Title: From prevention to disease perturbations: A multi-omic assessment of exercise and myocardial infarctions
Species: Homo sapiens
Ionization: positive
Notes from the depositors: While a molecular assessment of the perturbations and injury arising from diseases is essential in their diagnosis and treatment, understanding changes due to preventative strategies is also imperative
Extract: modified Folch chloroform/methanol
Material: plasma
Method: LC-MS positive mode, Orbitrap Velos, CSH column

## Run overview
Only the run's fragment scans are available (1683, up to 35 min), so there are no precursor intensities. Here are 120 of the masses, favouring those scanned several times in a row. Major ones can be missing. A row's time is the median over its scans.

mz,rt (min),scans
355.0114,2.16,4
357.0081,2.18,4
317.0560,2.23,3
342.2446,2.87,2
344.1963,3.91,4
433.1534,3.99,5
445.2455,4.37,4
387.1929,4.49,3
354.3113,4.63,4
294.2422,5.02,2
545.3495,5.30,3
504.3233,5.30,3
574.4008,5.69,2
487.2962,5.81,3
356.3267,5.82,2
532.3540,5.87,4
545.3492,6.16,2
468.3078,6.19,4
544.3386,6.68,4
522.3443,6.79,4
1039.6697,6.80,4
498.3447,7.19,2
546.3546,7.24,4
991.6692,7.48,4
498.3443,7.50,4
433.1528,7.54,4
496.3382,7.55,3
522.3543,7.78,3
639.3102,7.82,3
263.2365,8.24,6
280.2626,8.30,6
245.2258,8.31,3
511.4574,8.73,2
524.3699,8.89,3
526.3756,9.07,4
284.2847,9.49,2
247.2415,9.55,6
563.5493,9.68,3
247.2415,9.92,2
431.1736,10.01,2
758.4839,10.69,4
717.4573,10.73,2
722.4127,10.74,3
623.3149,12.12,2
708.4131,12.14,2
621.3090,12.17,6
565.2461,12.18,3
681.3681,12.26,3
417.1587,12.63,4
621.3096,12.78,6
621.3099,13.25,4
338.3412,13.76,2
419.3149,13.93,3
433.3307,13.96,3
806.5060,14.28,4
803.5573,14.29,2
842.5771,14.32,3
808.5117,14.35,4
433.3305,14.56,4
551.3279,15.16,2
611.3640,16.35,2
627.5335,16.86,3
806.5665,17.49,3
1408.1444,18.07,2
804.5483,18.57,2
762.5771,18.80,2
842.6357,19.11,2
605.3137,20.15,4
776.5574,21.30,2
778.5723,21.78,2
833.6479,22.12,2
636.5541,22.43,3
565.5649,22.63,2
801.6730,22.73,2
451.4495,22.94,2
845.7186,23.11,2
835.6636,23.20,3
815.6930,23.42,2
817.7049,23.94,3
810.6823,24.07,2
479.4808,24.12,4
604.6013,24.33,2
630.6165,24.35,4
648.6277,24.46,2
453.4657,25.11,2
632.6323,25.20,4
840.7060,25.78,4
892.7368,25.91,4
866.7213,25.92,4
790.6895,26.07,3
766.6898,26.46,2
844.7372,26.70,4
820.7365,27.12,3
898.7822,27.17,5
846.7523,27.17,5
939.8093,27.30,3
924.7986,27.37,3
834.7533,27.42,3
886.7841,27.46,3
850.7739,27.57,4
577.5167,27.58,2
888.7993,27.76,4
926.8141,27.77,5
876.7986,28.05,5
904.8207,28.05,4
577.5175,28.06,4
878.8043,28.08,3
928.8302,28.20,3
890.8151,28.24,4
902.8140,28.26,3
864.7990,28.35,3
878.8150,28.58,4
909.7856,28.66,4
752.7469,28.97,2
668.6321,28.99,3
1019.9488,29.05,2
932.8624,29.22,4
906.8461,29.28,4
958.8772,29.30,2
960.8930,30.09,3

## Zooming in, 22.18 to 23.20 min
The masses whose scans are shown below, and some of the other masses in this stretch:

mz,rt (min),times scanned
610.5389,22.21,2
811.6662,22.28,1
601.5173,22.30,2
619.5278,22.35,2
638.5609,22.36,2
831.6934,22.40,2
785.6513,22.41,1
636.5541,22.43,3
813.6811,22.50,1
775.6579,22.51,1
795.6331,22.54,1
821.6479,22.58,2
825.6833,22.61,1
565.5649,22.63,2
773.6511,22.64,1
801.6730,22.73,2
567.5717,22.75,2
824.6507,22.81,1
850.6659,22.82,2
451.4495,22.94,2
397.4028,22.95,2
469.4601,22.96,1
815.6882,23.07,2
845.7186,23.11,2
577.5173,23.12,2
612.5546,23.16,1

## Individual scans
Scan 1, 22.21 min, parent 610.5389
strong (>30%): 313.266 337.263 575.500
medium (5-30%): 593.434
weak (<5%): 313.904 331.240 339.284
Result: Ion formula C37H72NO5+; adduct and structure open.

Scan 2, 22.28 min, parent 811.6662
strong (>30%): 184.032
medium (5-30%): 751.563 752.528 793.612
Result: Best ion formula, uncertain: C47H92N2O6P+. A better scan would help confirm this.

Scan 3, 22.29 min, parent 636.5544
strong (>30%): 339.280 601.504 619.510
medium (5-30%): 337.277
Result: Ion formula C39H74NO5+; adduct and structure open. A better scan would help confirm this.

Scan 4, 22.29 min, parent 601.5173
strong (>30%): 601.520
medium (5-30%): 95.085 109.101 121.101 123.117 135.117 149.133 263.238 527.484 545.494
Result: Ion C39H69O4+, likely [M+H-H2O]+ of C39H70O5; structure open.
Peak formulas, by exact mass: 601.520 precursor; 545.494 C36H65O3+ (C3H4O lost); 527.484 C36H63O2+ (C3H6O2 lost); 263.238 C18H31O+; 149.133 C11H17+; 135.117 C10H15+; 123.117 C9H15+; 121.101 C9H13+; 109.101 C8H13+; 95.085 C7H11+

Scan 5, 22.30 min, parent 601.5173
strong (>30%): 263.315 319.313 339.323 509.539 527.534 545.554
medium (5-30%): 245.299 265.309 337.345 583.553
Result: Best ion formula, uncertain: C39H69O4+. A better scan would help confirm this. Much of the strong signal is not assigned to this ion.

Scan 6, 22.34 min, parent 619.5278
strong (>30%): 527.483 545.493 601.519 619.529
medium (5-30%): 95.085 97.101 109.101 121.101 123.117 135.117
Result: Comes out with scan 4, and the two masses fit one molecule, C39H70O5, as [M+H-H2O]+ there and [M+H]+ here. That would make the ion C39H71O5+.
Peak formulas, by exact mass: 619.529 precursor; 601.519 C39H69O4+ (H2O lost); 545.493 C36H65O3+ (C3H6O2 lost); 527.483 C36H63O2+ (C3H8O3 lost); 135.117 C10H15+; 123.117 C9H15+; 121.101 C9H13+; 109.101 C8H13+; 97.101 C7H13+; 95.085 C7H11+

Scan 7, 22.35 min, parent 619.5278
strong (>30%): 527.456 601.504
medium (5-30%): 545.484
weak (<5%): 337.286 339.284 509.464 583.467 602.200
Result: Comes out with scan 4, and together they fit one molecule, C39H70O5, as [M+H-H2O]+ there and [M+H]+ here. That would make the ion C39H71O5+.

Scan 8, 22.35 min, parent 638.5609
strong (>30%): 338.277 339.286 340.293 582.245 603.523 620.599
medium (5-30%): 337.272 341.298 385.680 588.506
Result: Likely inorganic or metal-containing ion. A better scan would help confirm this.

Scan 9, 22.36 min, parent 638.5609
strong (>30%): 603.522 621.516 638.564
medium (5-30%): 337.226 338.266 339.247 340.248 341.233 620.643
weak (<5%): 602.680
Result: Best ion formula, uncertain: C39H74NO5+. What was isolated is the M+2 isotope of that ion.

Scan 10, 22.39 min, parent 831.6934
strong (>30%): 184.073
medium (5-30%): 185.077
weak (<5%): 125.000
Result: Ion C47H96N2O7P+, likely [M+H]+ of C47H95N2O7P; structure open.
Peak formulas, by exact mass: 184.073 C5H15NO4P+

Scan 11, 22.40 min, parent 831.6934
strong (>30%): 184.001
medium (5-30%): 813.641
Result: Ion C47H96N2O7P+, likely [M+H]+ of C47H95N2O7P; structure open. A better scan would help confirm this.
Peak formulas, by exact mass: 184.001 C3H7NO6P+

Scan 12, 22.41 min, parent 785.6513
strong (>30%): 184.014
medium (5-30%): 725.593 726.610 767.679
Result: A weak lead: SM 40:2;O2, C45H89N2O6P, [M+H]+.
Peak formulas, by exact mass: 725.593 C42H82N2O5P+ (C3H8O lost)

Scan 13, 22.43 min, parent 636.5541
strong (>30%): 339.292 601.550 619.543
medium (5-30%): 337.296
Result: Best ion formula, uncertain: C39H74NO5+. A better scan would help confirm this. Much of the strong signal is not assigned to this ion.

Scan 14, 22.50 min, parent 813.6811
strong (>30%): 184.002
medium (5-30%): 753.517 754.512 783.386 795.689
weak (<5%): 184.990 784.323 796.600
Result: Ion formula C47H94N2O6P+; adduct and structure open. A better scan would help confirm this.

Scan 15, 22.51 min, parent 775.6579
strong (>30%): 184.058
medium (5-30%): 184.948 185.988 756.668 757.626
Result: Best ion formula, uncertain: C44H90N2O6P+. What was isolated is the M+2 isotope of that ion.

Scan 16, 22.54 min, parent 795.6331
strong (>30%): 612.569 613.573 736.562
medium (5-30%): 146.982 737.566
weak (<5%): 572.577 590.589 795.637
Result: Ion C44H89N2NaO6P+, likely [M+Na]+ of C44H89N2O6P; structure open. Likely class: Sphingolipids.
Peak formulas, by exact mass: 795.637 precursor; 736.562 C41H80NNaO6P+ (C3H9N lost); 146.982 C2H5NaO4P+

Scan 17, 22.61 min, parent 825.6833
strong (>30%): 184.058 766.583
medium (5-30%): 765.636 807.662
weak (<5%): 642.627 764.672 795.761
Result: Ion formula C48H94N2O6P+; adduct and structure open. A better scan would help confirm this. Much of the strong signal is not assigned to this ion.

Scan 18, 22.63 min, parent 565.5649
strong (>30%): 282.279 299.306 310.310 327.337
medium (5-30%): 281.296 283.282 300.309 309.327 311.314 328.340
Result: Likely N-[2-(hexadecanoylamino)ethyl]octadecanamide, CCCCCCCCCCCCCCCCCC(=O)NCCNC(=O)CCCCCCCCCCCCCCC or a close isomer (C36H72N2O2, [M+H]+). Likely class: Fatty Acyls.
Peak formulas, by exact mass: 327.337 C20H43N2O+; 310.310 C20H40NO+; 309.327 C20H41N2+; 299.306 C18H39N2O+; 282.279 C18H36NO+; 281.296 C18H37N2+

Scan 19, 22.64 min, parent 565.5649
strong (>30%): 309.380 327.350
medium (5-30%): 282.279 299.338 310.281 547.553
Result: Ion formula C36H73N2O2+; adduct and structure open. A better scan would help confirm this. Much of the strong signal is not assigned to this ion.

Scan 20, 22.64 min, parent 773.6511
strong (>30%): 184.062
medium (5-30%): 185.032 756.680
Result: Best ion formula, uncertain: C44H90N2O6P+.

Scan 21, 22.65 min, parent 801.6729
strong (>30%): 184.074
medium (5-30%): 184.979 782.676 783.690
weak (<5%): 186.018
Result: A weak lead: SM 41:2;O2, C46H91N2O6P, [M+H]+. What was isolated is the M+2 isotope of that ion.

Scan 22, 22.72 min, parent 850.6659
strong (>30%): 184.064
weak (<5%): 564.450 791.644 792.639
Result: Ion formula C50H93NO7P+; adduct and structure open. Likely class: Glycerophospholipids. A better scan would help confirm this.

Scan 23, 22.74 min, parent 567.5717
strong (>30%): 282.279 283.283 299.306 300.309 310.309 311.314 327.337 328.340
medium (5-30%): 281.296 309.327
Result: Ion formula C36H73N2O2+; adduct and structure open. What was isolated is the M+2 isotope of that ion.

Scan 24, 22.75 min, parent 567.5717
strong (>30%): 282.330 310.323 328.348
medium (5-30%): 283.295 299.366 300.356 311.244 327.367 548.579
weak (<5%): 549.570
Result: Best ion formula, uncertain: C36H73N2O2+. What was isolated is the M+2 isotope of that ion.

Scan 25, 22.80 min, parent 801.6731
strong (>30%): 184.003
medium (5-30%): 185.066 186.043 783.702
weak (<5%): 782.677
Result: Best ion formula, uncertain: C46H92N2O6P+. What was isolated is the M+2 isotope of that ion.

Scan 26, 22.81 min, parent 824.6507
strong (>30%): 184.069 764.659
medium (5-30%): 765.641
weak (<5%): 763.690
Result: Best ion formula, uncertain: C48H91NO7P+.

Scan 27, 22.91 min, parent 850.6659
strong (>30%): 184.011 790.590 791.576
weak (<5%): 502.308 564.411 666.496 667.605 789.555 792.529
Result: Best ion formula, uncertain: C50H93NO7P+. A better scan would help confirm this.

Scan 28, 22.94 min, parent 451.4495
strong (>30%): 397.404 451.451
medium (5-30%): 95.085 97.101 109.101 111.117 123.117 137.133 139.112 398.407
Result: Best ion formula, uncertain: C30H59O2+. This ion alone may not settle the call.
Peak formulas, by exact mass: 451.451 precursor; 397.404 C26H53O2+ (C4H6 lost); 139.112 C9H15O+; 137.133 C10H17+; 123.117 C9H15+; 111.117 C8H15+; 109.101 C8H13+; 97.101 C7H13+; 95.085 C7H11+

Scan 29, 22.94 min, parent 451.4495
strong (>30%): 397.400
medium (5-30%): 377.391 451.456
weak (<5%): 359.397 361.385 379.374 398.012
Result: Best ion formula, uncertain: C30H59O2+. This ion alone may not settle the call. Much of the strong signal is not assigned to this ion.

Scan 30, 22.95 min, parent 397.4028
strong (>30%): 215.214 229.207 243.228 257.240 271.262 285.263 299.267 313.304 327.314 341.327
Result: Best ion formula, uncertain: C26H53O2+. Much of the strong signal is not assigned to this ion.

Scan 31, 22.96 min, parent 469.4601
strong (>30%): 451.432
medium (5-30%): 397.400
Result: Ion formula C30H61O3+; adduct and structure open. A better scan would help confirm this. Much of the strong signal is not assigned to this ion.

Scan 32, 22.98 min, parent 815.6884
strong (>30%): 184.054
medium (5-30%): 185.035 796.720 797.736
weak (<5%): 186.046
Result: Best ion formula, uncertain: C47H94N2O6P+. What was isolated is the M+2 isotope of that ion.

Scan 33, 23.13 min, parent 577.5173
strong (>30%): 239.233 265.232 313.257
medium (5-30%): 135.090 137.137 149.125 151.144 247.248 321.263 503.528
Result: Best ion formula, uncertain: C37H69O4+. A better scan would help confirm this.

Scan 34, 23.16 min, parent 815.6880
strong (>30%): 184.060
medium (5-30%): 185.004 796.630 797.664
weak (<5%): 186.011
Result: Best ion formula, uncertain: C47H94N2O6P+. What was isolated is the M+2 isotope of that ion.

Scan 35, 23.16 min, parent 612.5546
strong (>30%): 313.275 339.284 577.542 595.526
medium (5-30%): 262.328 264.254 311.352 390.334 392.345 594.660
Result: Best ion formula, uncertain: C37H74NO5+.

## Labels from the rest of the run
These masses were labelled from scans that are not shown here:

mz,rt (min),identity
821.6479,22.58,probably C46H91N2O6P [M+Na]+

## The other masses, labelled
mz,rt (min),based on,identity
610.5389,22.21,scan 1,probably C37H72NO5+
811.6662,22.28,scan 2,tentatively C47H92N2O6P+
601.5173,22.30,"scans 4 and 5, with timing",probably [M+H-H2O]+ of the molecule that gives 619.5278 (C39H70O5)
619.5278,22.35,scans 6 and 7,probably C39H70O5 [M+H]+
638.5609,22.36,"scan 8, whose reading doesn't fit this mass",unknown
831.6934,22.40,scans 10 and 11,probably C47H95N2O7P [M+H]+
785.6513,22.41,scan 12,"tentatively SM 40:2;O2, C45H89N2O6P [M+H]+"
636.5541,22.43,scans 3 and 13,probably C39H74NO5+
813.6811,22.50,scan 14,probably C47H94N2O6P+
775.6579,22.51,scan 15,perhaps an isotope peak of C44H90N2O6P+
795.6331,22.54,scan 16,probably C44H89N2O6P [M+Na]+
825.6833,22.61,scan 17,probably C48H94N2O6P+ (the spectrum may be mixed)
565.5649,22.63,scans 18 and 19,"likely N-[2-(hexadecanoylamino)ethyl]octadecanamide or an isomer, C36H72N2O2 [M+H]+, usually a lab contaminant"
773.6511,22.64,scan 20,tentatively C44H90N2O6P+
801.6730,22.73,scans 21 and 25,perhaps an isotope peak of C46H92N2O6P+
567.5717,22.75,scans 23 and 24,perhaps an isotope peak of C36H73N2O2+
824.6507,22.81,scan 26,tentatively C48H91NO7P+
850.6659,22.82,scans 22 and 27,probably C50H93NO7P+
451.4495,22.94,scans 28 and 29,tentatively C30H59O2+
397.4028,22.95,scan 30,tentatively C26H53O2+ (the spectrum may be mixed)
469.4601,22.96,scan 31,probably C30H61O3+ (the spectrum may be mixed)
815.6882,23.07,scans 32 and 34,perhaps an isotope peak of C47H94N2O6P+
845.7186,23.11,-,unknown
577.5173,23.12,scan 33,tentatively C37H69O4+
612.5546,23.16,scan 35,tentatively C37H74NO5+

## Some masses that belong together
- At 22.35 min, 2 masses probably come from one molecule, C39H70O5: 619.5278 [M+H]+ and 601.5173 [M+H-H2O]+.